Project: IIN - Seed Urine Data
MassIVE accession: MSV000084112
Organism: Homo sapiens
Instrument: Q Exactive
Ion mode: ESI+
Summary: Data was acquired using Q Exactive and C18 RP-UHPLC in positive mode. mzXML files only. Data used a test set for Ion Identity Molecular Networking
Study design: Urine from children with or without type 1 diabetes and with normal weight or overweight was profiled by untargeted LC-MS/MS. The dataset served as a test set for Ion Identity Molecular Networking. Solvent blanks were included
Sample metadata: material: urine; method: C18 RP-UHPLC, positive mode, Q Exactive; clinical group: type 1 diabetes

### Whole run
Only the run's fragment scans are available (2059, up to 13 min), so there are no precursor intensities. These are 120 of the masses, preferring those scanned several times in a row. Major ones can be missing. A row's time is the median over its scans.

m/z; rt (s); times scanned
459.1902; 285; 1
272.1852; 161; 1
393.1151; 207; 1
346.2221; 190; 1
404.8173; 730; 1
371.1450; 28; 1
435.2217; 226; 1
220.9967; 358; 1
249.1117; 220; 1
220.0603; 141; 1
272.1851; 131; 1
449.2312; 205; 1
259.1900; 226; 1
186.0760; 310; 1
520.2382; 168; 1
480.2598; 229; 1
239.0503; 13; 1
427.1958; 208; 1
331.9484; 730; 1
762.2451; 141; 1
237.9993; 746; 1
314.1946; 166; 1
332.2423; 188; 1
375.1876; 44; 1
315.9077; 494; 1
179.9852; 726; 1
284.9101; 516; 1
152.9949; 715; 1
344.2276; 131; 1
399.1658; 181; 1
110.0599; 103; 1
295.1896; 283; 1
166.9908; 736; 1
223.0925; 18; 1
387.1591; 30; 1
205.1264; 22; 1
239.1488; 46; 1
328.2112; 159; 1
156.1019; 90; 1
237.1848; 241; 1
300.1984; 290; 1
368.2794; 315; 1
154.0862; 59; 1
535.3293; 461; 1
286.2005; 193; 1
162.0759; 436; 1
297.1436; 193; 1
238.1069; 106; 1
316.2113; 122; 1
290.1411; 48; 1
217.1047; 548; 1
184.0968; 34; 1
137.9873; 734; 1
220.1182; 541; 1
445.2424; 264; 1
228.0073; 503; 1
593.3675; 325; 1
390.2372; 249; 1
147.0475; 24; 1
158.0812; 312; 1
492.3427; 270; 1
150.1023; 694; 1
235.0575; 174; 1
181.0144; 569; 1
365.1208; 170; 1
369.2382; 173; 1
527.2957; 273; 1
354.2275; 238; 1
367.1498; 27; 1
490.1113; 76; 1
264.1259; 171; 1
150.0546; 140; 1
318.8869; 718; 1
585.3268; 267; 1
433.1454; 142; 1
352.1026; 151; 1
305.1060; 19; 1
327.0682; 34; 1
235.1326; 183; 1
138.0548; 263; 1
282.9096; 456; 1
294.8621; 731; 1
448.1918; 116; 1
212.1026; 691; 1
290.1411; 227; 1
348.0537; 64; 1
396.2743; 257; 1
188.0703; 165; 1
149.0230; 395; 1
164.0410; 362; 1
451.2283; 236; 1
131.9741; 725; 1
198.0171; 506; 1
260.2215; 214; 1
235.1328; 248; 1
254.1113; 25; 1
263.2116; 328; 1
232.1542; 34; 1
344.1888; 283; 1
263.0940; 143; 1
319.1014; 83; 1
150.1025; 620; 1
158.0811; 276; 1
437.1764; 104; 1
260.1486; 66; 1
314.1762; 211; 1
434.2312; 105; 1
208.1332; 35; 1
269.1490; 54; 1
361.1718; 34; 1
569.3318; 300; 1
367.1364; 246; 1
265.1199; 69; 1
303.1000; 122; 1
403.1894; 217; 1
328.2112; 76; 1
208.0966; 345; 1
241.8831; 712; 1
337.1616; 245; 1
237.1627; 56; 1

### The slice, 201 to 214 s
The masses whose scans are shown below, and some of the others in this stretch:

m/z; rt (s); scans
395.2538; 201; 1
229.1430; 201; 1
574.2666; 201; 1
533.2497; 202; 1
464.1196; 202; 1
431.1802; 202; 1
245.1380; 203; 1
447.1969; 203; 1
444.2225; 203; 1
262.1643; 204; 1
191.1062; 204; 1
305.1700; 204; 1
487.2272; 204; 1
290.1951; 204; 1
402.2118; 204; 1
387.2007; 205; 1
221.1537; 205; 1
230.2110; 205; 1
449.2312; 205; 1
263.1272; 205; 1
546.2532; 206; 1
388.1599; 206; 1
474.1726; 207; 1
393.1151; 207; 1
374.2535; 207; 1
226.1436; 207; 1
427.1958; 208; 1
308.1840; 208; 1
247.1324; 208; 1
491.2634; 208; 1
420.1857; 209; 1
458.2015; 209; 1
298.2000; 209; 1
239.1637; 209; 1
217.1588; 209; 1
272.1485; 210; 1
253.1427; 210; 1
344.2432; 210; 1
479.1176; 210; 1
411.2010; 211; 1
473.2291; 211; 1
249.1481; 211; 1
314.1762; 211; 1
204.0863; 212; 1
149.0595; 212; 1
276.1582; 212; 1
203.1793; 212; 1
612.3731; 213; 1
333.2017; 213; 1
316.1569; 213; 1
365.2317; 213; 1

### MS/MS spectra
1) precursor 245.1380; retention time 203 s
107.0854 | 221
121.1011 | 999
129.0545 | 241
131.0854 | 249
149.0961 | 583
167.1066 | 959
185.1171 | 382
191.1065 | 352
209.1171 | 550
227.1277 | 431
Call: Ion C12H21O5+, likely [M+H]+ of C12H20O5; structure open.
Fragment ions:
107.0854: C8H11+
121.1011: C9H13+
129.0545: C6H9O3+
131.0854: C10H11+
149.0961: C10H13O+
167.1066: C10H15O2+ (loss of C2H6O3)
185.1171: C10H17O3+ (loss of C2H4O2)
191.1065: C12H15O2+ (loss of 3 H2O)
209.1171: C12H17O3+ (loss of 2 H2O)
227.1277: C12H19O4+ (loss of H2O)
Chance of each structure for C12H20O5 [M+H]+:
6-[5-(carboxymethyl)oxolan-2-yl]hexanoic acid, O=C(O)CCCCCC1CCC(CC(=O)O)O1 (0.11)
something else (0.89)

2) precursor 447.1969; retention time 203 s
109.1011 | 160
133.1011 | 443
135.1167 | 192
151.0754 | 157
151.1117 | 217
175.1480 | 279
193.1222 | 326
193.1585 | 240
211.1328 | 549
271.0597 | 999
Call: Small ions: 151.1117 C10H15O+, 135.1167 C10H15+, 133.1011 C10H13+, 109.1011 C8H13+.

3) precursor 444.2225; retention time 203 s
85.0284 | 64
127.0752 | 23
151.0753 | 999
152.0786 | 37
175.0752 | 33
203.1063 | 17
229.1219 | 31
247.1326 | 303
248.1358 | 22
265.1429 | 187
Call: Ion C21H34NO9+, likely [M+NH4]+ of C21H30O9; structure open.
Fragment ions:
85.0284: C4H5O2+
151.0753: C9H11O2+
247.1326: C15H19O3+
265.1429: C15H21O4+
Chance of each structure for C21H30O9 [M+NH4]+:
gamma-CEHC Glc, Cc1c(OC2OC(CO)C(O)C(O)C2O)cc2c(c1C)OC(C)(CCC(=O)O)CC2 (0.37)
something else (0.63)

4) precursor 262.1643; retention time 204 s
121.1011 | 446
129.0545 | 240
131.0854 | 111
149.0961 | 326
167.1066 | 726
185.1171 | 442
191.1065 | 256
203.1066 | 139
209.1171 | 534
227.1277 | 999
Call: Elutes with scan 1, and together they fit one molecule, C12H20O5, as [M+H]+ there and [M+NH4]+ here. So this ion is probably C12H24NO5+.
Fragment ions:
121.1011: C9H13+
131.0854: C10H11+
149.0961: C10H13O+
167.1066: C10H15O2+
185.1171: C10H17O3+ (loss of C2H7NO2)
191.1065: C12H15O2+
209.1171: C12H17O3+ (loss of 2 H2O + NH3)
227.1277: C12H19O4+ (loss of H2O + NH3)

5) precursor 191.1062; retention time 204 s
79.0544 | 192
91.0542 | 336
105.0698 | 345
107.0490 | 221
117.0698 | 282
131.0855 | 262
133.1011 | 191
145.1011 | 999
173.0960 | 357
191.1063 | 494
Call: C12H14O2, [M+H]+: c1(O)oc(C=CCC)c2c1C=CCC2 or an isomer (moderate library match).
Fragment ions:
79.0544: C6H7+
91.0542: C7H7+
105.0698: C8H9+ (loss of C4H6O2)
107.0490: C7H7O+ (loss of C5H8O)
117.0698: C9H9+ (loss of C3H6O2)
131.0855: C10H11+ (loss of C2H4O2)
145.1011: C11H13+ (loss of CH2O2)
173.0960: C12H13O+ (loss of H2O)
191.1063: precursor

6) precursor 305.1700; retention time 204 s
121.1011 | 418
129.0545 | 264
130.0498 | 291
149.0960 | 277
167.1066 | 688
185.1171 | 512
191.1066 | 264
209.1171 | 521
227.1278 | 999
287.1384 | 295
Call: Small ions: 149.0960 C10H13O+, 130.0498 C5H8NO3+, 129.0545 C6H9O3+, 121.1011 C9H13+. Formula candidates: C13H25N2O6+ 0.40.

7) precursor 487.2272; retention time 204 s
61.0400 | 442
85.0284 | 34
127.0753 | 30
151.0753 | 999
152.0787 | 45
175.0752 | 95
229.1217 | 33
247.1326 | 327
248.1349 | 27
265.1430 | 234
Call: Best ion formula, uncertain: C22H35N2O10+. This ion alone may not settle the call.
Fragment ions:
151.0753: C9H11O2+
175.0752: C11H11O2+
247.1326: C15H19O3+
265.1430: C15H21O4+

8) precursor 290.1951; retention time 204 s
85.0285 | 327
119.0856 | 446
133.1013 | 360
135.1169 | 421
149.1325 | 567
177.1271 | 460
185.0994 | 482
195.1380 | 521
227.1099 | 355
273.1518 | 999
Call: Small ions: 149.1325 C11H17+, 135.1169 C10H15+, 133.1013 C10H13+, 119.0856 C9H11+, 85.0285 C4H5O2+.

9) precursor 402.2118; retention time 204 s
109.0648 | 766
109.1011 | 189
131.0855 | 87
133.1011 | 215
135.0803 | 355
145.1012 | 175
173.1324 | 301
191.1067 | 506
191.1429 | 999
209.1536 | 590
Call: Ion C19H32NO8+, likely [M+NH4]+ of C19H28O8; structure open.
Fragment ions:
109.0648: C7H9O+
109.1011: C8H13+
131.0855: C10H11+
133.1011: C10H13+
135.0803: C9H11O+
145.1012: C11H13+
173.1324: C13H17+
191.1067: C12H15O2+
191.1429: C13H19O+
209.1536: C13H21O2+

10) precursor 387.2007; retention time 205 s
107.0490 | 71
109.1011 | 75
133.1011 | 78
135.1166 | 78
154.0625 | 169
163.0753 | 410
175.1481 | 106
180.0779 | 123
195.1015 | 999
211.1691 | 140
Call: Best ion formula, uncertain: C19H31O8+.
Fragment ions:
107.0490: C7H7O+
109.1011: C8H13+
133.1011: C10H13+
135.1166: C10H15+
154.0625: C8H10O3+•
163.0753: C10H11O2+
175.1481: C13H19+
180.0779: C10H12O3+•
195.1015: C11H15O3+
211.1691: C13H23O2+

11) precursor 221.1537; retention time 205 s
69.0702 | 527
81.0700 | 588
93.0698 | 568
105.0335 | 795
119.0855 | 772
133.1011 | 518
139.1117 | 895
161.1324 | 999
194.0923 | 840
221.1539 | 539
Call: The ion is C14H21O2+.
Fragment ions:
69.0702: C5H9+
81.0700: C6H9+
93.0698: C7H9+
105.0335: C7H5O+
119.0855: C9H11+
133.1011: C10H13+ (loss of C4H8O2)
139.1117: C9H15O+ (loss of C5H6O)
161.1324: C12H17+ (loss of C2H4O2)
221.1539: precursor

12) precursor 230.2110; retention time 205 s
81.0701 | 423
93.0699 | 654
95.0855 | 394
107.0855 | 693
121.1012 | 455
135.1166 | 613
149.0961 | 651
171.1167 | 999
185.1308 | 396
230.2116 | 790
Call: Best ion formula, uncertain: C13H28NO2+. The call may need more than this one scan.
Fragment ions:
81.0701: C6H9+
93.0699: C7H9+
95.0855: C7H11+
107.0855: C8H11+
121.1012: C9H13+
135.1166: C10H15+
230.2116: precursor

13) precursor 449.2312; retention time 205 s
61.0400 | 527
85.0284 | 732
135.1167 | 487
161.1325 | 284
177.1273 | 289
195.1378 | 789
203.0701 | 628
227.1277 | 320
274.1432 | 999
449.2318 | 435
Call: Ion C20H37N2O7S+, likely [M+H]+ of C20H36N2O7S; structure open. This scan alone may not settle the call.
Fragment ions:
85.0284: C4H5O2+
135.1167: C10H15+
161.1325: C12H17+
177.1273: C12H17O+
195.1378: C12H19O2+
203.0701: C12H11O3+
227.1277: C12H19O4+
449.2318: precursor

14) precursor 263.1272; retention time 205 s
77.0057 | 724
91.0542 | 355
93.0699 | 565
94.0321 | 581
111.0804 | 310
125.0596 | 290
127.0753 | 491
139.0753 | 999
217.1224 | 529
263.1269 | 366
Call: The ion is C15H19O4+.
Fragment ions:
91.0542: C7H7+
93.0699: C7H9+
111.0804: C7H11O+
125.0596: C7H9O2+
127.0753: C7H11O2+
139.0753: C8H11O2+
217.1224: C14H17O2+ (loss of CH2O2)
263.1269: precursor

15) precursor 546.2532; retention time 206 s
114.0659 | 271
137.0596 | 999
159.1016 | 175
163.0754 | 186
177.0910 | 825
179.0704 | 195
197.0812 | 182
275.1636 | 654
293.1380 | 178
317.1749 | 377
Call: Best ion formula, uncertain: C25H40NO12+.
Fragment ions:
137.0596: C8H9O2+
159.1016: C8H15O3+
163.0754: C10H11O2+
177.0910: C11H13O2+
179.0704: C10H11O3+
197.0812: C10H13O4+
275.1636: C17H23O3+
293.1380: C16H21O5+
317.1749: C19H25O4+

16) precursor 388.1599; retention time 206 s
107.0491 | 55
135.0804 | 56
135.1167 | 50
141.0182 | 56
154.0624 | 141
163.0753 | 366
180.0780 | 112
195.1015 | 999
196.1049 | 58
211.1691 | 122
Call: Ion C17H26NO9+, likely [M+NH4]+ of C17H22O9; structure open. Likely class: Organooxygen compounds.
Fragment ions:
107.0491: C7H7O+
135.0804: C9H11O+
135.1167: C10H15+
141.0182: C6H5O4+
154.0624: C8H10O3+•
163.0753: C10H11O2+
180.0780: C10H12O3+•
195.1015: C11H15O3+
211.1691: C13H23O2+

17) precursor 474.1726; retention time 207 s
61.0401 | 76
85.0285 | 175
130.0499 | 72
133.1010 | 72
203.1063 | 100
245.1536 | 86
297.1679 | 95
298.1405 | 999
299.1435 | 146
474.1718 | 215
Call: Precursor loses C6H8O6 to 298.1405. Small ions: 133.1010 C10H13+, 130.0499 C5H8NO3+, 85.0285 C4H5O2+.

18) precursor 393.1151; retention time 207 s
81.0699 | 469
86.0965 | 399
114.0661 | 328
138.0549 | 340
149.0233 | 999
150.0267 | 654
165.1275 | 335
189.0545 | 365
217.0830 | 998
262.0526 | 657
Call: Appears at about the same time as scan 16, and together they fit one molecule, C17H22O9, as [M+NH4]+ there and [M+Na]+ here. Going by this scan only: Precursor loses C6H8O6 to 217.0830. Small ions: 165.1275 C11H17O+, 138.0549 C7H8NO2+, 114.0661 C4H8N3O+, 86.0965 C5H12N+, 81.0699 C6H9+. Possible markers: 86.0965 (leucine or isoleucine immonium).

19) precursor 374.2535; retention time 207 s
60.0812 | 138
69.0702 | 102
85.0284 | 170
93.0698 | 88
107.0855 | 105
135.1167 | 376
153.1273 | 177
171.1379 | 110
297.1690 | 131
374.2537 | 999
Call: Level 3: CAR 12:1;O2 | C19H35NO6 | [M+H]+.
Fragment ions:
60.0812: C3H10N+
69.0702: C5H9+
85.0284: C4H5O2+
93.0698: C7H9+
107.0855: C8H11+
135.1167: C10H15+
153.1273: C10H17O+
171.1379: C10H19O2+
297.1690: C16H25O5+
374.2537: precursor

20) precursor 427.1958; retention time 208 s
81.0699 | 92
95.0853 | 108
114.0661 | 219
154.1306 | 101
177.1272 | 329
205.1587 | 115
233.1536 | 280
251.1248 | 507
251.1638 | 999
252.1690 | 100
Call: Ion C21H31O9+, likely [M+H]+ of C21H30O9; structure open.
Fragment ions:
81.0699: C6H9+
95.0853: C7H11+
177.1272: C12H17O+
205.1587: C14H21O+
233.1536: C15H21O2+
251.1638: C15H23O3+

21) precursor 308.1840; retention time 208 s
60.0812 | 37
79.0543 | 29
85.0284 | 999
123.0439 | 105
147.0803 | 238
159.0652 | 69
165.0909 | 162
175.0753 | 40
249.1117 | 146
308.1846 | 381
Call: The ion is C17H26NO4+.
Fragment ions:
85.0284: C4H5O2+
123.0439: C7H7O2+
147.0803: C10H11O+
159.0652: C7H11O4+
165.0909: C10H13O2+
175.0753: C11H11O2+
249.1117: C14H17O4+ (loss of C3H9N)
308.1846: precursor

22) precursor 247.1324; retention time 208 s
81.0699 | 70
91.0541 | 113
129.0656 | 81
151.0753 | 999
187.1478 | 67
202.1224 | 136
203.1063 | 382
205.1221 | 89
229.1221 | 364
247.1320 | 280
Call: The ion is C15H19O3+. Likely class: Benzopyrans.
Fragment ions:
81.0699: C6H9+
91.0541: C7H7+
151.0753: C9H11O2+ (loss of C6H8O)
203.1063: C13H15O2+ (loss of C2H4O)
205.1221: C13H17O2+ (loss of C2H2O)
229.1221: C15H17O2+ (loss of H2O)
247.1320: precursor

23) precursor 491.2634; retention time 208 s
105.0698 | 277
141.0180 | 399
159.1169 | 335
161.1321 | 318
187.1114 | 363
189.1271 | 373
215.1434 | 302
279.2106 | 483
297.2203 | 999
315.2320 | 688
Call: The ion is C27H39O8+.
Fragment ions:
105.0698: C8H9+
141.0180: C6H5O4+
159.1169: C12H15+
161.1321: C12H17+
187.1114: C13H15O+
189.1271: C13H17O+
215.1434: C15H19O+
279.2106: C21H27+
297.2203: C21H29O+
315.2320: C21H31O2+

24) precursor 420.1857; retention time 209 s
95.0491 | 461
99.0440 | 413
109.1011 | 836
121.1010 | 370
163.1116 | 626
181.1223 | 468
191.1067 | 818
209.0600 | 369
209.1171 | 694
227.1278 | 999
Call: The ion is C18H30NO10+.
Fragment ions:
95.0491: C6H7O+
99.0440: C5H7O2+
109.1011: C8H13+
121.1010: C9H13+
163.1116: C11H15O+
181.1223: C11H17O2+
191.1067: C12H15O2+
209.0600: C14H9O2+
209.1171: C12H17O3+
227.1278: C12H19O4+

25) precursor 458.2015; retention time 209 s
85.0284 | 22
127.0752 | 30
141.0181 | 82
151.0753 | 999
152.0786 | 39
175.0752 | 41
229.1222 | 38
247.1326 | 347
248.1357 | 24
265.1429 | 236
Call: Ion C21H32NO10+, likely [M+NH4]+ of C21H28O10; structure open. Likely class: Organooxygen compounds.
Fragment ions:
141.0181: C6H5O4+
151.0753: C9H11O2+
175.0752: C11H11O2+
247.1326: C15H19O3+
265.1429: C15H21O4+
Chance of each structure for C21H28O10 [M+NH4]+:
gamma-CEHC glucuronide, Cc1c(OC2OC(C(=O)O)C(O)C(O)C2O)cc2c(c1C)OC(C)(CCC(=O)O)CC2 (0.45)
something else (0.55)

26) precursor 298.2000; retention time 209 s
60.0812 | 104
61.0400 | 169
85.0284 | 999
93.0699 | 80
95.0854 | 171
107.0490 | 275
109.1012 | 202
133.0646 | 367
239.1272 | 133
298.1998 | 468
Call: [M+H]+ of CAR 9:2, C16H27NO4 (rule-based lipid annotation).
Fragment ions:
60.0812: C3H10N+
85.0284: C4H5O2+
93.0699: C7H9+
95.0854: C7H11+
107.0490: C7H7O+
109.1012: C8H13+
133.0646: C9H9O+
239.1272: C13H19O4+ (loss of C3H9N)
298.1998: precursor

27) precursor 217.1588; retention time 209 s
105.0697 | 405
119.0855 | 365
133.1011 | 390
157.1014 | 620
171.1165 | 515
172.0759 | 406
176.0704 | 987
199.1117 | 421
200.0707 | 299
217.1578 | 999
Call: The ion is C15H21O+.
Fragment ions:
105.0697: C8H9+
119.0855: C9H11+ (loss of C6H10O)
133.1011: C10H13+ (loss of C5H8O)
157.1014: C12H13+ (loss of C3H8O)
171.1165: C13H15+ (loss of C2H6O)
217.1578: precursor

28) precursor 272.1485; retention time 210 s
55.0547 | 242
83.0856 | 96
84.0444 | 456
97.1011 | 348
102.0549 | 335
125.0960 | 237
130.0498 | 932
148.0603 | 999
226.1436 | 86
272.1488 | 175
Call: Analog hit: 3-hydroxylauroyl glutamic acid | CCCCCCCCCC(O)CC(=O)NC(CCC(=O)O)C(=O)O | [M+H-H2O]+ | delta -56.0626 | -C4H8. That gives C13H22NO5+. The scaffold is a hypothesis.
Fragment ions:
55.0547: C4H7+
83.0856: C6H11+
84.0444: C4H6NO+
97.1011: C7H13+
102.0549: C4H8NO2+
125.0960: C8H13O+
130.0498: C5H8NO3+
148.0603: C5H10NO4+
226.1436: C12H20NO3+ (loss of CH2O2)
272.1488: precursor

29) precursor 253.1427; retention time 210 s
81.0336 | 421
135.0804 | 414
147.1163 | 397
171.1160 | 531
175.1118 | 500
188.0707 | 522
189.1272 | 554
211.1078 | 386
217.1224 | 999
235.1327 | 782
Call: The ion is C14H21O4+.
Fragment ions:
81.0336: C5H5O+
135.0804: C9H11O+
147.1163: C11H15+
171.1160: C13H15+
175.1118: C12H15O+ (loss of C2H6O3)
189.1272: C13H17O+ (loss of CH2O2 + H2O)
217.1224: C14H17O2+ (loss of 2 H2O)
235.1327: C14H19O3+ (loss of H2O)

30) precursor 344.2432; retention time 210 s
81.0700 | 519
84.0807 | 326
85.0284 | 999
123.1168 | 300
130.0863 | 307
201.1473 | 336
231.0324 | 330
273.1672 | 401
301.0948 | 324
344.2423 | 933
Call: Level 3: CAR 11:1;O | C18H33NO5 | [M+H]+.
Fragment ions:
81.0700: C6H9+
84.0807: C5H10N+
85.0284: C4H5O2+
123.1168: C9H15+
130.0863: C6H12NO2+
344.2423: precursor

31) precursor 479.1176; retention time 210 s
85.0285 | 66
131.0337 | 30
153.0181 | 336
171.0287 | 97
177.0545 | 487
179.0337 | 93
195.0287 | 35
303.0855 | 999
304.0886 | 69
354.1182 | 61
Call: The ion is C22H23O12+. Likely class: Flavonoids.
Fragment ions:
85.0285: C4H5O2+
153.0181: C7H5O4+
171.0287: C7H7O5+
177.0545: C10H9O3+
179.0337: C9H7O4+
303.0855: C16H15O6+

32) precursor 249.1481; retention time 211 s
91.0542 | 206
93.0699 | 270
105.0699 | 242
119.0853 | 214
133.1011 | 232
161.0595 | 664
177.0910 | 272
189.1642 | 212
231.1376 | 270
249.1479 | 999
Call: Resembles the [M+H]+ spectrum of 1,7,7-Trimethyl-1,2,3,3a,5a,6,7,8-Octahydrocyclopenta[c]pentalene-4-Carboxylic Acid (CC1CCC2C(C(=O)O)=CC3CC(C)(C)CC132, m/z 235.1693); the precursor differs by +O -H2. So [M+H]+ of C15H20O3. Treat the relationship as a lead only.
Fragment ions:
91.0542: C7H7+
93.0699: C7H9+
105.0699: C8H9+
119.0853: C9H11+
133.1011: C10H13+
161.0595: C10H9O2+ (loss of C5H12O)
177.0910: C11H13O2+ (loss of C4H8O)
231.1376: C15H19O2+ (loss of H2O)
249.1479: precursor

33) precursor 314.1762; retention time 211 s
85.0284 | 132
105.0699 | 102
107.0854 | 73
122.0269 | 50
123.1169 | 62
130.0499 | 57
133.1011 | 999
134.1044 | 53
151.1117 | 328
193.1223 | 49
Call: Small ions: 151.1117 C10H15O+, 133.1011 C10H13+, 130.0499 C5H8NO3+, 123.1169 C9H15+, 107.0854 C8H11+, 105.0699 C8H9+, 85.0284 C4H5O2+. Formula candidates: C19H24NO3+ 0.25.

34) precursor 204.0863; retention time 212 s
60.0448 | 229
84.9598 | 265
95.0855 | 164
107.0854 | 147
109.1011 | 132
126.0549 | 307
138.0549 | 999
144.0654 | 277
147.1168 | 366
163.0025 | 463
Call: The ion is C8H14NO5+. Likely class: Organooxygen compounds.
Fragment ions:
60.0448: C2H6NO+
95.0855: C7H11+
126.0549: C6H8NO2+ (loss of C2H6O3)
138.0549: C7H8NO2+
144.0654: C6H10NO3+ (loss of C2H4O2)

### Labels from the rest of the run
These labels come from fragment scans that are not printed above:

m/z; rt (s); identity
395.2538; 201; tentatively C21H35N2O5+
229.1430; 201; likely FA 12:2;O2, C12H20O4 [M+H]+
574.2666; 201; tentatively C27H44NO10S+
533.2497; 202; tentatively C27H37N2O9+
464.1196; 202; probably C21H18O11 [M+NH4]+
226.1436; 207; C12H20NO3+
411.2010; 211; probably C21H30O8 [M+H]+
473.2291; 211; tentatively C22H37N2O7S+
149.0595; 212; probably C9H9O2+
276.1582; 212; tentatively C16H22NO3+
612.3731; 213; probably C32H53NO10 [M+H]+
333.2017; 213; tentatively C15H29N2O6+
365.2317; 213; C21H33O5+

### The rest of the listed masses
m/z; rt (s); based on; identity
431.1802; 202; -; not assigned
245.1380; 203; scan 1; probably C12H20O5 [M+H]+
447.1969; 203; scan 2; not assigned
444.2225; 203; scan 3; probably C21H30O9 [M+NH4]+
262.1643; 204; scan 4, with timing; probably [M+NH4]+ of the molecule that gives 245.1380 (C12H20O5)
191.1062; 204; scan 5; tentatively CCC=Cc1oc(O)c2c1CCC=C2 or an isomer, C12H14O2 [M+H]+
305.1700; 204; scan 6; not assigned
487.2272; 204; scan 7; tentatively C22H35N2O10+
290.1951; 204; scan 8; not assigned
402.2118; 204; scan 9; probably C19H28O8 [M+NH4]+
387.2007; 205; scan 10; tentatively C19H31O8+
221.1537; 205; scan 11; C14H21O2+
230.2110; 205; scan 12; tentatively C13H28NO2+
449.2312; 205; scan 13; probably C20H36N2O7S [M+H]+
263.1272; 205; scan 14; C15H19O4+
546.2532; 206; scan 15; tentatively C25H40NO12+
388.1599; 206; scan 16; probably C17H22O9 [M+NH4]+
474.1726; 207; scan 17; not assigned
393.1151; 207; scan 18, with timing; probably [M+Na]+ of the molecule that gives 388.1599 (C17H22O9)
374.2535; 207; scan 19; CAR 12:1;O2, C19H35NO6 [M+H]+
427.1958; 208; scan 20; probably C21H30O9 [M+H]+
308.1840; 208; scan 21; C17H26NO4+
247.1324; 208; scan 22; C15H19O3+
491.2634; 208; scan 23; C27H39O8+
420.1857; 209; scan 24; C18H30NO10+
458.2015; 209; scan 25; probably C21H28O10 [M+NH4]+
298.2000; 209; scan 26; CAR 9:2, C16H27NO4 [M+H]+
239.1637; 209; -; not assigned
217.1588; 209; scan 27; C15H21O+
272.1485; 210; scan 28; C13H22NO5+
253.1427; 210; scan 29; C14H21O4+
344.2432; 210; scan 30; CAR 11:1;O, C18H33NO5 [M+H]+
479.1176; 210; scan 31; C22H23O12+
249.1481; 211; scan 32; probably C15H20O3 [M+H]+
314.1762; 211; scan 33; not assigned
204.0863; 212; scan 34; C8H14NO5+
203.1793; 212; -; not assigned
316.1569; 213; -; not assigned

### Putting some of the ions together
- At 203 s, 2 masses probably come from one molecule, C12H20O5: 245.1380 [M+H]+ and 262.1643 [M+NH4]+.
- At 206 s, 2 masses probably come from one molecule, C17H22O9: 388.1599 [M+NH4]+ and 393.1151 [M+Na]+.